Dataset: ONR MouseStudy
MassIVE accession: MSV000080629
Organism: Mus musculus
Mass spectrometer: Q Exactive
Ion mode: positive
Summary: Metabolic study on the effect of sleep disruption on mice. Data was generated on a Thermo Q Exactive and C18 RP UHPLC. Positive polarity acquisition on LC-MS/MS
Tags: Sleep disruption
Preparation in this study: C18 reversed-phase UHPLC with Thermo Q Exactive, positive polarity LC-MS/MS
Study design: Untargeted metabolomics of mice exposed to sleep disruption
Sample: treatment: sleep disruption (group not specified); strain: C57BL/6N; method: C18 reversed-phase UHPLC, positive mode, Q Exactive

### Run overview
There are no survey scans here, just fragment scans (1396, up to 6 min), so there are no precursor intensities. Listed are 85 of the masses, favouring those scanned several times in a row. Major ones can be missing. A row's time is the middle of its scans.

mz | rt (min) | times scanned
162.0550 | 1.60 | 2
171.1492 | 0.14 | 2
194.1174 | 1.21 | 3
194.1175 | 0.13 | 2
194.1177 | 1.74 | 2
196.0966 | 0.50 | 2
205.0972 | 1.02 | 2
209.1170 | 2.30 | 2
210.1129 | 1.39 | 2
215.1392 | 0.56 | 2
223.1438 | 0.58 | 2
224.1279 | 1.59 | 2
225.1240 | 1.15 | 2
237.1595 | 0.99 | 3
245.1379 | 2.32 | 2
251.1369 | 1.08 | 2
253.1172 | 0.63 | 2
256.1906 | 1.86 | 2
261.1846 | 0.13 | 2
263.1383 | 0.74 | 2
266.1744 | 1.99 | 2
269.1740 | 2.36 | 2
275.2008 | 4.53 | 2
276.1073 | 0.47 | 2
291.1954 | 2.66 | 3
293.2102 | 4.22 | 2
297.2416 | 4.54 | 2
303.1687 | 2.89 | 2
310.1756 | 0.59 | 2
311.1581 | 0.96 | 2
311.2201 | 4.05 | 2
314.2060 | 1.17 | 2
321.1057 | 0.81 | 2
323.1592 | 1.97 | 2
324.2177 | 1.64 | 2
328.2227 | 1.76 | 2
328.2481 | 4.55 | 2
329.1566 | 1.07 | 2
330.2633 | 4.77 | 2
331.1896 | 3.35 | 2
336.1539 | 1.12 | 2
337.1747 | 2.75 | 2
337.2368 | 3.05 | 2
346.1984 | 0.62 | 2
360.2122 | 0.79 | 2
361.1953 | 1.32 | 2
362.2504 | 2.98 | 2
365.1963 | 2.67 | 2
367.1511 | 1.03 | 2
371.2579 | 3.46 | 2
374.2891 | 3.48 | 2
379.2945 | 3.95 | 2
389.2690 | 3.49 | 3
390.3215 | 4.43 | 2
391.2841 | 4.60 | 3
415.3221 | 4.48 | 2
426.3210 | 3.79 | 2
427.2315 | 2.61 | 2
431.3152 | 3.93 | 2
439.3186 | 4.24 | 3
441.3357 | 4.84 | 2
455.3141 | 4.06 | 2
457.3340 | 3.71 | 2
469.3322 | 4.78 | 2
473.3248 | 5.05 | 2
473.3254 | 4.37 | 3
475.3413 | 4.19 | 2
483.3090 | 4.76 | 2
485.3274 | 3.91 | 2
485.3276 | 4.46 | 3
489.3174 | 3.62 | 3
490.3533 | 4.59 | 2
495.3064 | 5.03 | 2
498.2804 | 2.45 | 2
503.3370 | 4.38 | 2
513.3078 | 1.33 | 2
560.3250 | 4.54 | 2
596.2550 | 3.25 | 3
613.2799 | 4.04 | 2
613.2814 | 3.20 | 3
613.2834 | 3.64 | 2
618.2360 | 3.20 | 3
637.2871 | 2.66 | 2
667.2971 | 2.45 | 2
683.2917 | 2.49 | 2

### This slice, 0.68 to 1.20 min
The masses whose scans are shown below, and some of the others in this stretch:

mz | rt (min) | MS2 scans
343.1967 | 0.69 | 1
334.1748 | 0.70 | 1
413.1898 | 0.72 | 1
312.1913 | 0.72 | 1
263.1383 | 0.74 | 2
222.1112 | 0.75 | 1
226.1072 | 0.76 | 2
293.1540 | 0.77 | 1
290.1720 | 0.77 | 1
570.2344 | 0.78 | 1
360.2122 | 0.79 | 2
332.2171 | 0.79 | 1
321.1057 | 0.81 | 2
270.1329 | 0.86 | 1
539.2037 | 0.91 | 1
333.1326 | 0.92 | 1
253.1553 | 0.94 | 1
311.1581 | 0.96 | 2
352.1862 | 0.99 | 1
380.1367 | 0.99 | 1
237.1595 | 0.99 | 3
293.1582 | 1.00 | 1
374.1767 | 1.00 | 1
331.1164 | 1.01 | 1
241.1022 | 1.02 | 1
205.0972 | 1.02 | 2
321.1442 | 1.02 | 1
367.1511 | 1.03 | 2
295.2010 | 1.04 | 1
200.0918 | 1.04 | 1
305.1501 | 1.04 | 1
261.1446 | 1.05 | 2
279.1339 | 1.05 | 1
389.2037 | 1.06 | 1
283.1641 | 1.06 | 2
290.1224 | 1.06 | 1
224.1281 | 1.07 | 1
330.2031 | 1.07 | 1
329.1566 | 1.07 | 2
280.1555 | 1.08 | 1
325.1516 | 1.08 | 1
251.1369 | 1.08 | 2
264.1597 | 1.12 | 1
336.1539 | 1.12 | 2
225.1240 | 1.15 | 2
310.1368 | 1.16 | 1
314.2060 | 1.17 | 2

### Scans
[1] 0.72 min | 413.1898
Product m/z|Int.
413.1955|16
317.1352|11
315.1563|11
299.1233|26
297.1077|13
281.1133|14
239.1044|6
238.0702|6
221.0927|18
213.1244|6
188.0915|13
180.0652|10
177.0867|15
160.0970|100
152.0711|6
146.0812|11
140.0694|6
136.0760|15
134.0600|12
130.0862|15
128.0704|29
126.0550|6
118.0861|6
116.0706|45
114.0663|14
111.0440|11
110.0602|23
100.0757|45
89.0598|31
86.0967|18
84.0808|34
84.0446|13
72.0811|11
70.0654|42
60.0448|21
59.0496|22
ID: Fragments with one fitting formula: 146.0812 C6H12NO3+, 118.0861 C5H12NO2+, 116.0706 C5H10NO2+, 89.0598 C4H9O2+, 86.0967 C5H12N+, 84.0808 C5H10N+, 84.0446 C4H6NO+, 72.0811 C4H10N+, 70.0654 C4H8N+, 60.0448 C2H6NO+, 59.0496 C3H7O+. Commonly read as 89.0598 (polyethylene glycol unit), 86.0967 (leucine or isoleucine immonium), 84.0808 (lysine or pipecolate immonium), though other structures fit. Candidate ion formulas, none certain: C19H29N2O8+ 0.09. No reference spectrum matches.

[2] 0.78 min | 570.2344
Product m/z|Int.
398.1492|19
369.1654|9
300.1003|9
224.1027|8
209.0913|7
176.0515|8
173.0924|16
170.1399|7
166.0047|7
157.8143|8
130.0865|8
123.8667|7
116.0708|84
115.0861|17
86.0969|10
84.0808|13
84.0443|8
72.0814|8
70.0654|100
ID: Fragments with one fitting formula: 116.0708 C5H10NO2+, 115.0861 C5H11N2O+, 86.0969 C5H12N+, 84.0808 C5H10N+, 84.0443 C4H6NO+, 72.0814 C4H10N+, 70.0654 C4H8N+. Commonly read as 70.0654 (proline immonium), though other structures fit. Formula: undetermined. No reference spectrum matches.

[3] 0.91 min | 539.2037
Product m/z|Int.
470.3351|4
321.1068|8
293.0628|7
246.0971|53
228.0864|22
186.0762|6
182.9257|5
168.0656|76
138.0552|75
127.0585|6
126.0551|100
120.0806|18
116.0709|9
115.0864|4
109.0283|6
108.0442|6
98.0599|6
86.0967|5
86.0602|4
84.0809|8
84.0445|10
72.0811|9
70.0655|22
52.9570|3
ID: Formula C21H34N2O14, ion [M+H]+. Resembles (DAG)(NAM)-None (CC(=O)NC1C(OC2C(CO)OC(O)C(NC(C)=O)C2OC(C)C(=O)O)OC(COC(C)=O)C(O)C1O) but not peak for peak; possibly an isomer.
Fragment ions:
246.0971 C10H16NO6+
228.0864 C10H14NO5+
168.0656 C8H10NO3+
138.0552 C7H8NO2+
126.0551 C6H8NO2+
108.0442 C6H6NO+
84.0445 C4H6NO+

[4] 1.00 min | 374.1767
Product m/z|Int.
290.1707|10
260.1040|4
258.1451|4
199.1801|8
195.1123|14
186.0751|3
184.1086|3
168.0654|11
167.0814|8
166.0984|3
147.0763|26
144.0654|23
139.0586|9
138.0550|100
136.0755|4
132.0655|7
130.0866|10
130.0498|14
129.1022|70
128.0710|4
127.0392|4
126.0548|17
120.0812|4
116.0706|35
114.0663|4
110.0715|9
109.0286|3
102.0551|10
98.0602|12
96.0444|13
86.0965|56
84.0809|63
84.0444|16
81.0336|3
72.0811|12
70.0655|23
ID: Fragments with one fitting formula: 144.0654 C6H10NO3+, 132.0655 C5H10NO3+, 130.0498 C5H8NO3+, 116.0706 C5H10NO2+, 102.0551 C4H8NO2+, 86.0965 C5H12N+, 84.0809 C5H10N+, 84.0444 C4H6NO+, 72.0811 C4H10N+, 70.0655 C4H8N+. Commonly read as 86.0965 (leucine or isoleucine immonium), 84.0809 (lysine or pipecolate immonium), 84.0444 (glutamate or glutamine fragment), though other structures fit. Formula: undetermined. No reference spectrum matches.

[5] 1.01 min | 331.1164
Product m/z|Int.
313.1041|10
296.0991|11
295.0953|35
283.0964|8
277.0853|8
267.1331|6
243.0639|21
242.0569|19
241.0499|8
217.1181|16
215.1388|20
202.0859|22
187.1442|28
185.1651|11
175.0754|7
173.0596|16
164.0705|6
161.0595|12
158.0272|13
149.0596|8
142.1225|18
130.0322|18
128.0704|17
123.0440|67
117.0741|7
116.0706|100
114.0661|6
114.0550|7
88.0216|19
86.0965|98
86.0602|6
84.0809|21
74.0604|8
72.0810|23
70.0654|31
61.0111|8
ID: Losses from the precursor: 2 H2O to 295.0953. Fragments with one fitting formula: 116.0706 C5H10NO2+, 114.0550 C5H8NO2+, 86.0965 C5H12N+, 86.0602 C4H8NO+, 84.0809 C5H10N+, 74.0604 C3H8NO+, 72.0810 C4H10N+, 70.0654 C4H8N+. Commonly read as 86.0965 (leucine or isoleucine immonium), 84.0809 (lysine or pipecolate immonium), 70.0654 (proline immonium), though other structures fit. Formula: undetermined. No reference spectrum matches.

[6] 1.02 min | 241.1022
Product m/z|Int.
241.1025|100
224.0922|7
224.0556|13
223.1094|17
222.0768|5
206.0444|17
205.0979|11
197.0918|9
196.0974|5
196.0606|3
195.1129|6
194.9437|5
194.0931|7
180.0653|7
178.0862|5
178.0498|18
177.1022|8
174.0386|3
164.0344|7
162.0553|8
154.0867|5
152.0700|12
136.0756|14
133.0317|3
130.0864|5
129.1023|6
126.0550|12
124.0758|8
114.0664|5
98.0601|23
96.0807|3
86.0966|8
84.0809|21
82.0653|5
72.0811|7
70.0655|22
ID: Fragments with one fitting formula: 96.0807 C6H10N+, 86.0966 C5H12N+, 84.0809 C5H10N+, 82.0653 C5H8N+, 72.0811 C4H10N+, 70.0655 C4H8N+. Commonly read as 86.0966 (leucine or isoleucine immonium), 84.0809 (lysine or pipecolate immonium), 70.0655 (proline immonium), though other structures fit. Formula: undetermined. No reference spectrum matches.

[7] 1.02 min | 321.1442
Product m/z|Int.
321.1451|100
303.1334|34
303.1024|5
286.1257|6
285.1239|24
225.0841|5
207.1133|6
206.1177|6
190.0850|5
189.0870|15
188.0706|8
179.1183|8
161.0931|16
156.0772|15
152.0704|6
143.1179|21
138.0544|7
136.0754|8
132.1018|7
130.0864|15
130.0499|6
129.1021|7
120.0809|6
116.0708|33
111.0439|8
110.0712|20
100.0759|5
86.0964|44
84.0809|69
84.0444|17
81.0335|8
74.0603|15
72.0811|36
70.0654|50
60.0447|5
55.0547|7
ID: Losses from the precursor: H2O to 303.1334, 2 H2O to 285.1239. Candidate ion formulas, none certain: C16H21N2O5+ 0.80. Top candidate: [M+H]+ of C16H20N2O5. Assuming C16H21N2O5+: assigned ions: 303.1334 C16H19N2O4+, 285.1239 C16H17N2O3+, 207.1133 C11H15N2O2+, 206.1177 C12H16NO2+, 190.0850 C11H12NO2+, 189.0870 C7H13N2O4+, 188.0706 C11H10NO2+, 179.1183 C10H15N2O+, 161.0931 C6H13N2O3+, 152.0704 C8H10NO2+, 143.1179 C7H15N2O+, 138.0544 C7H8NO2+, 136.0754 C8H10NO+, 132.1018 C6H14NO2+, 130.0864 C6H12NO2+, 130.0499 C5H8NO3+, 129.1021 C6H13N2O+, 120.0809 C8H10N+, 116.0708 C5H10NO2+, 111.0439 C6H7O2+, 100.0759 C5H10NO+, 86.0964 C5H12N+, 84.0809 C5H10N+, 84.0444 C4H6NO+, 81.0335 C5H5O+, 74.0603 C3H8NO+, 72.0811 C4H10N+, 70.0654 C4H8N+, 60.0447 C2H6NO+, 55.0547 C4H7+. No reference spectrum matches.

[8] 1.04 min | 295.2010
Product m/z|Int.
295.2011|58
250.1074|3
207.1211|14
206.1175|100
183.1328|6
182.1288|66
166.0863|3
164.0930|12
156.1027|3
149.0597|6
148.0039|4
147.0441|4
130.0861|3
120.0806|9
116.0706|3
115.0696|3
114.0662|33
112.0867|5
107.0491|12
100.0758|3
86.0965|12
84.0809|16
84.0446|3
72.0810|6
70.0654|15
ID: Composition C16H27N2O3+; not identified further. This scan alone may not settle the call.
Ranked candidates for C16H23NO3 [M+NH4]+:
Phe-C7:0, CCCCCCC(=O)NC(Cc1ccccc1)C(=O)O (0.13)
something else (0.87)
Fragment ions:
295.2011 C16H27N2O3+ (precursor)
206.1175 C12H16NO2+ (C4H11NO lost)
149.0597 C9H9O2+ (C7H18N2O lost)
147.0441 C9H7O2+
120.0806 C8H10N+ (C8H17NO3 lost)
107.0491 C7H7O+ (C9H20N2O2 lost)
86.0965 C5H12N+
84.0809 C5H10N+
72.0810 C4H10N+
70.0654 C4H8N+

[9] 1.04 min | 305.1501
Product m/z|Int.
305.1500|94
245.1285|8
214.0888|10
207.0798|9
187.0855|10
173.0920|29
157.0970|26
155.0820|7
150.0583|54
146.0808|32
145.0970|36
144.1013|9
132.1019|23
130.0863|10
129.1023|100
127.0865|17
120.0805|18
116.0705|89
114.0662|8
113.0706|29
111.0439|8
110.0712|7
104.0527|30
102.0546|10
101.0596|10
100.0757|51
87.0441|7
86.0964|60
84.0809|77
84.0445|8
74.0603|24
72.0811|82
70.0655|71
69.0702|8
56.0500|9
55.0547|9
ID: Losses from the precursor: C3H9NO2 to 214.0888. Fragments with one fitting formula: 146.0808 C6H12NO3+, 120.0805 C8H10N+, 116.0705 C5H10NO2+, 113.0706 C5H9N2O+, 102.0546 C4H8NO2+, 87.0441 C4H7O2+, 86.0964 C5H12N+, 84.0809 C5H10N+, 84.0445 C4H6NO+, 74.0603 C3H8NO+, 72.0811 C4H10N+, 70.0655 C4H8N+, 69.0702 C5H9+, 56.0500 C3H6N+, 55.0547 C4H7+. Commonly read as 120.0805 (phenylalanine immonium), 86.0964 (leucine or isoleucine immonium), 84.0809 (lysine or pipecolate immonium), though other structures fit. Candidate ion formulas, none certain: C16H21N2O4+ 0.18. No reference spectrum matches.

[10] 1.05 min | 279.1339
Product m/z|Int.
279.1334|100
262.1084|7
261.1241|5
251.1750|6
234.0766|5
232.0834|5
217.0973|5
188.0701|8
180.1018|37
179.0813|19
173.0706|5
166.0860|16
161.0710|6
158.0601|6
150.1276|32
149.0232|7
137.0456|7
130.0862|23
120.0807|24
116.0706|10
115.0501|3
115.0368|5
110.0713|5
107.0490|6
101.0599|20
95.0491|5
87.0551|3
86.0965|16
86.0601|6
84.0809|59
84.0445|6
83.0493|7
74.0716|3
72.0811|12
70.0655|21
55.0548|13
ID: Tentative composition C14H19N2O4+. Likely class: Carboxylic acids and derivatives. This scan alone may not settle the call.
Fragment ions:
279.1334 C14H19N2O4+ (precursor)
262.1084 C14H16NO4+ (NH3 lost)
261.1241 C14H17N2O3+ (H2O lost)
234.0766 C12H12NO4+ (C2H7N lost)
217.0973 C12H13N2O2+ (C2H6O2 lost)
188.0701 C11H10NO2+ (C3H9NO2 lost)
180.1018 C10H14NO2+ (C4H5NO2 lost)
179.0813 C9H11N2O2+ (C5H8O2 lost)
173.0706 C10H9N2O+ (C4H10O3 lost)
166.0860 C9H12NO2+ (C5H7NO2 lost)
161.0710 C9H9N2O+ (C5H10O3 lost)
158.0601 C10H8NO+ (C4H11NO3 lost)
150.1276 C10H16N+ (C4H3NO4 lost)
149.0232 C8H5O3+ (C6H14N2O lost)
130.0862 C6H12NO2+ (C8H7NO2 lost)
120.0807 C8H10N+ (C6H9NO4 lost)
116.0706 C5H10NO2+ (C9H9NO2 lost)
115.0501 C4H7N2O2+ (C10H12O2 lost)
107.0490 C7H7O+ (C7H12N2O3 lost)
101.0599 C5H9O2+ (C9H10N2O2 lost)
95.0491 C6H7O+ (C8H12N2O3 lost)
87.0551 C3H7N2O+ (C11H12O3 lost)
86.0965 C5H12N+ (C9H7NO4 lost)
86.0601 C4H8NO+ (C10H11NO3 lost)
84.0809 C5H10N+ (C9H9NO4 lost)
84.0445 C4H6NO+ (C10H13NO3 lost)
83.0493 C5H7O+ (C9H12N2O3 lost)
72.0811 C4H10N+
70.0655 C4H8N+
55.0548 C4H7+

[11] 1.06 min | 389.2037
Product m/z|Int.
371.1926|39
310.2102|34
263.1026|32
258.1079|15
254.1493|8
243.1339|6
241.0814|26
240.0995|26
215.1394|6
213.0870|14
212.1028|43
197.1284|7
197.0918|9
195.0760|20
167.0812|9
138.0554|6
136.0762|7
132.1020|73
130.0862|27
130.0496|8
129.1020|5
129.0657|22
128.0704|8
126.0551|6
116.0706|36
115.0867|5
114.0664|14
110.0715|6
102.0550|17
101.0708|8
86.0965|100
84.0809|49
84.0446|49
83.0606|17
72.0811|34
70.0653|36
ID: Ion C16H29N4O7+, likely [M+H]+ of C16H28N4O7; structure open. This scan alone may not settle the call.
Fragment ions:
371.1926 C16H27N4O6+ (H2O lost)
263.1026 C13H15N2O4+
258.1079 C10H16N3O5+ (C6H13NO2 lost)
254.1493 C12H20N3O3+ (C4H9NO4 lost)
243.1339 C11H19N2O4+ (C5H10N2O3 lost)
241.0814 C10H13N2O5+ (C6H16N2O2 lost)
215.1394 C10H19N2O3+ (C6H10N2O4 lost)
213.0870 C9H13N2O4+ (C7H16N2O3 lost)
212.1028 C9H14N3O3+ (C7H15NO4 lost)
197.1284 C10H17N2O2+ (C6H12N2O5 lost)
197.0918 C9H13N2O3+ (C7H16N2O4 lost)
195.0760 C9H11N2O3+ (C7H18N2O4 lost)
167.0812 C8H11N2O2+
138.0554 C7H8NO2+
136.0762 C8H10NO+
132.1020 C6H14NO2+
130.0862 C6H12NO2+
130.0496 C5H8NO3+
129.1020 C6H13N2O+
129.0657 C5H9N2O2+
128.0704 C6H10NO2+
126.0551 C6H8NO2+
116.0706 C5H10NO2+
115.0867 C5H11N2O+
114.0664 C4H8N3O+
110.0715 C5H8N3+
102.0550 C4H8NO2+
101.0708 C4H9N2O+
86.0965 C5H12N+
84.0809 C5H10N+
84.0446 C4H6NO+
83.0606 C4H7N2+
72.0811 C4H10N+
70.0653 C4H8N+

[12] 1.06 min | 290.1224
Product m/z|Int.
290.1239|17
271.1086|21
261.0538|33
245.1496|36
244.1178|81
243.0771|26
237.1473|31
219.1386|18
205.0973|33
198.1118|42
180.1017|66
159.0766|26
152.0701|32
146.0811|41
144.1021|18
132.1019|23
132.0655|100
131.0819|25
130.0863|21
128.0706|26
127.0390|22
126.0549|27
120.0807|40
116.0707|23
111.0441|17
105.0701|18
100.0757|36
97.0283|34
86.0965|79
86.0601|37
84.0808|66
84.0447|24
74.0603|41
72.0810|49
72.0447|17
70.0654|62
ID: Ion C12H20NO7+, likely [M+H]+ of C12H19NO7; structure open. This scan alone may not settle the call.
Fragment ions:
290.1239 C12H20NO7+ (precursor)
244.1178 C11H18NO5+ (CH2O2 lost)
198.1118 C10H16NO3+ (C2H4O4 lost)
180.1017 C10H14NO2+ (C2H6O5 lost)
152.0701 C8H10NO2+ (C4H10O5 lost)
146.0811 C6H12NO3+ (C6H8O4 lost)
144.1021 C7H14NO2+ (C5H6O5 lost)
132.1019 C6H14NO2+ (C6H6O5 lost)
132.0655 C5H10NO3+ (C7H10O4 lost)
130.0863 C6H12NO2+ (C6H8O5 lost)
128.0706 C6H10NO2+ (C6H10O5 lost)
127.0390 C6H7O3+ (C6H13NO4 lost)
126.0549 C6H8NO2+ (C6H12O5 lost)
120.0807 C8H10N+ (C4H10O7 lost)
116.0707 C5H10NO2+ (C7H10O5 lost)
111.0441 C6H7O2+ (C6H13NO5 lost)
105.0701 C8H9+ (C4H11NO7 lost)
100.0757 C5H10NO+ (C7H10O6 lost)
97.0283 C5H5O2+ (C7H15NO5 lost)
86.0965 C5H12N+
86.0601 C4H8NO+
84.0808 C5H10N+
84.0447 C4H6NO+
74.0603 C3H8NO+
72.0810 C4H10N+
72.0447 C3H6NO+
70.0654 C4H8N+

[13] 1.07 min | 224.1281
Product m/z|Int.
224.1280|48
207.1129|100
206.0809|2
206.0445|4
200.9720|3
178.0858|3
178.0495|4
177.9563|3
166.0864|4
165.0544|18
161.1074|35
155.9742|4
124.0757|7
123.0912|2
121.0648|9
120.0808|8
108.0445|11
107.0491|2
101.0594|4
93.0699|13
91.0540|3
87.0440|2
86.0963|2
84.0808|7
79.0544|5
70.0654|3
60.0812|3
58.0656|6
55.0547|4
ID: Tentative composition C12H18NO3+. This scan alone may not settle the call. Much of the strong signal is not assigned to this ion.

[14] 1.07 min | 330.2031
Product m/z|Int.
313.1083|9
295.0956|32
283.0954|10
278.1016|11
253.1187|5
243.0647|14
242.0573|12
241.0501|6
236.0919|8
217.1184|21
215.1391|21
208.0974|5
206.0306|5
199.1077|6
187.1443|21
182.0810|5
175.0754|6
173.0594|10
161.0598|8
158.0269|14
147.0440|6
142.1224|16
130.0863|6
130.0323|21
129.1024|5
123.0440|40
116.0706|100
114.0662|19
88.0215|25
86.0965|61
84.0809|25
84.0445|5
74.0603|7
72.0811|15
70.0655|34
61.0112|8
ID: Tentative composition C15H28N3O5+. This scan alone may not settle the call.
Fragment ions:
253.1187 C12H17N2O4+
217.1184 C9H17N2O4+ (C6H11NO lost)
215.1391 C10H19N2O3+ (C5H9NO2 lost)
199.1077 C9H15N2O3+ (C6H13NO2 lost)
187.1443 C9H19N2O2+ (C6H9NO3 lost)
182.0810 C9H12NO3+ (C6H16N2O2 lost)
175.0754 C11H11O2+
173.0594 C11H9O2+
161.0598 C10H9O2+
147.0440 C9H7O2+
142.1224 C8H16NO+ (C7H12N2O4 lost)
130.0863 C6H12NO2+
129.1024 C6H13N2O+
123.0440 C7H7O2+
116.0706 C5H10NO2+
114.0662 C4H8N3O+
86.0965 C5H12N+
84.0809 C5H10N+
84.0445 C4H6NO+
74.0603 C3H8NO+
72.0811 C4H10N+
70.0655 C4H8N+

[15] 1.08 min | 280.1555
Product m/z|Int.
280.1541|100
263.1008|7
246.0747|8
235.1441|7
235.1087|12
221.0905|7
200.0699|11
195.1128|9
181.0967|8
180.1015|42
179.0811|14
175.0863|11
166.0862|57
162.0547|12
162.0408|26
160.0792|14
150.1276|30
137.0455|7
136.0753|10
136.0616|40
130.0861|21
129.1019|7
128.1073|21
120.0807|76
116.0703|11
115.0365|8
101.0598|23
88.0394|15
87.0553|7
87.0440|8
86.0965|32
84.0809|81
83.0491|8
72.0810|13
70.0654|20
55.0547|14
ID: Tentative composition C15H22NO4+.
Fragment ions:
280.1541 C15H22NO4+ (precursor)
200.0699 C12H10NO2+
180.1015 C10H14NO2+ (C5H8O2 lost)
166.0862 C9H12NO2+ (C6H10O2 lost)
162.0547 C9H8NO2+ (C6H14O2 lost)
150.1276 C10H16N+ (C5H6O4 lost)
136.0753 C8H10NO+ (C7H12O3 lost)
136.0616 C4H10NO4+ (C11H12 lost)
130.0861 C6H12NO2+ (C9H10O2 lost)
128.1073 C7H14NO+ (C8H8O3 lost)
120.0807 C8H10N+ (C7H12O4 lost)
116.0703 C5H10NO2+ (C10H12O2 lost)
101.0598 C5H9O2+ (C10H13NO2 lost)
88.0394 C3H6NO2+ (C12H16O2 lost)
87.0440 C4H7O2+ (C11H15NO2 lost)
86.0965 C5H12N+ (C10H10O4 lost)
84.0809 C5H10N+ (C10H12O4 lost)
83.0491 C5H7O+ (C10H15NO3 lost)
72.0810 C4H10N+
70.0654 C4H8N+
55.0547 C4H7+

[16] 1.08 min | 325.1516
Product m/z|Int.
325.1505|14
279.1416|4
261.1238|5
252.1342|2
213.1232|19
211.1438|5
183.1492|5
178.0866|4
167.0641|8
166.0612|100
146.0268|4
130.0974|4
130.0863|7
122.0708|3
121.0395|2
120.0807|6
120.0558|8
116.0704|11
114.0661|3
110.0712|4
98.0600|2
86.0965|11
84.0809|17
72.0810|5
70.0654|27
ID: Tentative composition C14H21N4O5+.
Fragment ions:
325.1505 C14H21N4O5+ (precursor)
213.1232 C10H17N2O3+ (C4H4N2O2 lost)
211.1438 C11H19N2O2+ (C3H2N2O3 lost)
183.1492 C10H19N2O+ (C4H2N2O4 lost)
178.0866 C10H12NO2+ (C4H9N3O3 lost)
166.0612 C7H8N3O2+ (C7H13NO3 lost)
130.0974 C5H12N3O+ (C9H9NO4 lost)
130.0863 C6H12NO2+ (C8H9N3O3 lost)
120.0807 C8H10N+
120.0558 C6H6N3+
116.0704 C5H10NO2+
86.0965 C5H12N+
84.0809 C5H10N+
72.0810 C4H10N+
70.0654 C4H8N+

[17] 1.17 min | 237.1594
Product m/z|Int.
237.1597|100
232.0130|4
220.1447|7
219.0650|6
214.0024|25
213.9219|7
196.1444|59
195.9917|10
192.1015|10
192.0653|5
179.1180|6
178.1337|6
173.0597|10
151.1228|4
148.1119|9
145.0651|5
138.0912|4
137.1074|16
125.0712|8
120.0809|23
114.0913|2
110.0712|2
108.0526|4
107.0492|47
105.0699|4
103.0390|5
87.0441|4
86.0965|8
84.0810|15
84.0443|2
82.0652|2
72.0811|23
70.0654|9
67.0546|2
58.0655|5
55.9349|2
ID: Ion C13H21N2O2+, likely [M+H]+ of C13H20N2O2; structure open.
Ranked candidates for C13H20N2O2 [M+H]+:
N-(4-aminobutyl)-3-(4-hydroxyphenyl)propanimidic acid, NCCCCNC(=O)CCc1ccc(O)cc1 (0.48)
N-(4-aminobutyl)-3-(2-hydroxyphenyl)propanamide, NCCCCNC(=O)CCc1ccccc1O (0.03)
something else (0.49)
Fragment ions:
237.1597 C13H21N2O2+ (precursor)
192.1015 C11H14NO2+ (C2H7N lost)
179.1180 C10H15N2O+ (C3H6O lost)
151.1228 C9H15N2+ (C4H6O2 lost)
148.1119 C10H14N+ (C3H7NO2 lost)
145.0651 C10H9O+
138.0912 C8H12NO+ (C5H9NO lost)
137.1074 C8H13N2+ (C5H8O2 lost)
125.0712 C6H9N2O+ (C7H12O lost)
120.0809 C8H10N+ (C5H11NO2 lost)
107.0492 C7H7O+ (C6H14N2O lost)
105.0699 C8H9+ (C5H12N2O2 lost)
87.0441 C4H7O2+ (C9H14N2 lost)
86.0965 C5H12N+ (C8H9NO2 lost)
84.0810 C5H10N+ (C8H11NO2 lost)
72.0811 C4H10N+ (C9H11NO2 lost)
70.0654 C4H8N+ (C9H13NO2 lost)
58.0655 C3H8N+ (C10H13NO2 lost)

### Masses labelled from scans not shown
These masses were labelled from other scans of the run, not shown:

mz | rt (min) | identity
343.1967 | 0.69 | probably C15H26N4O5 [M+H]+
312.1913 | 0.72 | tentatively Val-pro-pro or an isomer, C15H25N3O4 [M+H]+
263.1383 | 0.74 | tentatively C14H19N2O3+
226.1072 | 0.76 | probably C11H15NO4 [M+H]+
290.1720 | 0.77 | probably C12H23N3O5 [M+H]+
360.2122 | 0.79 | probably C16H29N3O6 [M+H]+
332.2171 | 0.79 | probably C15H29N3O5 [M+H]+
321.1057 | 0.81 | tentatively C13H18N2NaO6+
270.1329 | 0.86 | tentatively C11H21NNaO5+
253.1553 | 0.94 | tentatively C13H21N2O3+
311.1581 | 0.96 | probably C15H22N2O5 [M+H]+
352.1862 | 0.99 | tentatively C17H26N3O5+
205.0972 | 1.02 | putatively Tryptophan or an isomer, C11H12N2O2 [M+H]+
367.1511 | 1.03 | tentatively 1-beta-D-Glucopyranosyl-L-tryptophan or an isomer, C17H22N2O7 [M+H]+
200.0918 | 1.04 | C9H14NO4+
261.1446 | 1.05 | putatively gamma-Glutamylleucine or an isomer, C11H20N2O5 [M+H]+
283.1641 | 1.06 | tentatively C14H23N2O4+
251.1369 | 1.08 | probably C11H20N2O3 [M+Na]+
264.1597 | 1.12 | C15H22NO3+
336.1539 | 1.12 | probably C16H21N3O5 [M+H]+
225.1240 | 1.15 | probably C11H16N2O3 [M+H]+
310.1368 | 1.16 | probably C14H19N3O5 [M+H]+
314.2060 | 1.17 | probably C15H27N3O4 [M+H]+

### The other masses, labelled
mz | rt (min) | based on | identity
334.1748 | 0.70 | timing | probably [M+Na]+ of the molecule that gives 312.1913 (tentatively Val-pro-pro or an isomer)
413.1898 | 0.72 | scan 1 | not assigned
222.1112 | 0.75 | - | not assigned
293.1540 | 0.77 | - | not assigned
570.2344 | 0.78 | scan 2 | not assigned
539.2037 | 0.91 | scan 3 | tentatively (DAG)(NAM)-None or an isomer, C21H34N2O14 [M+H]+
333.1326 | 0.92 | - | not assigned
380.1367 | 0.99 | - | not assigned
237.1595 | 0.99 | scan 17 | probably C13H20N2O2 [M+H]+
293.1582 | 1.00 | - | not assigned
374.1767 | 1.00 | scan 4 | not assigned
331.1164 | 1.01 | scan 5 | not assigned
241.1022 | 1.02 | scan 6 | not assigned
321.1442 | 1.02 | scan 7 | not assigned
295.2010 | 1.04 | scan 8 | probably C16H27N2O3+
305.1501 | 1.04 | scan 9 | not assigned
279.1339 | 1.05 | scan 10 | tentatively C14H19N2O4+
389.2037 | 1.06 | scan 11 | probably C16H28N4O7 [M+H]+
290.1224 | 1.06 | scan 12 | probably C12H19NO7 [M+H]+
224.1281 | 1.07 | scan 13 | tentatively C12H18NO3+ (the spectrum may be mixed)
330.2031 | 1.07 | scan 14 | tentatively C15H28N3O5+
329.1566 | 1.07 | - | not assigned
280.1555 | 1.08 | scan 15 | tentatively C15H22NO4+
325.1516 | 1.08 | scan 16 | tentatively C14H21N4O5+

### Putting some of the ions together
- At 0.72 min, 2 masses probably come from one molecule, tentatively Val-pro-pro or an isomer (C15H25N3O4): 312.1913 [M+H]+ and 334.1748 [M+Na]+.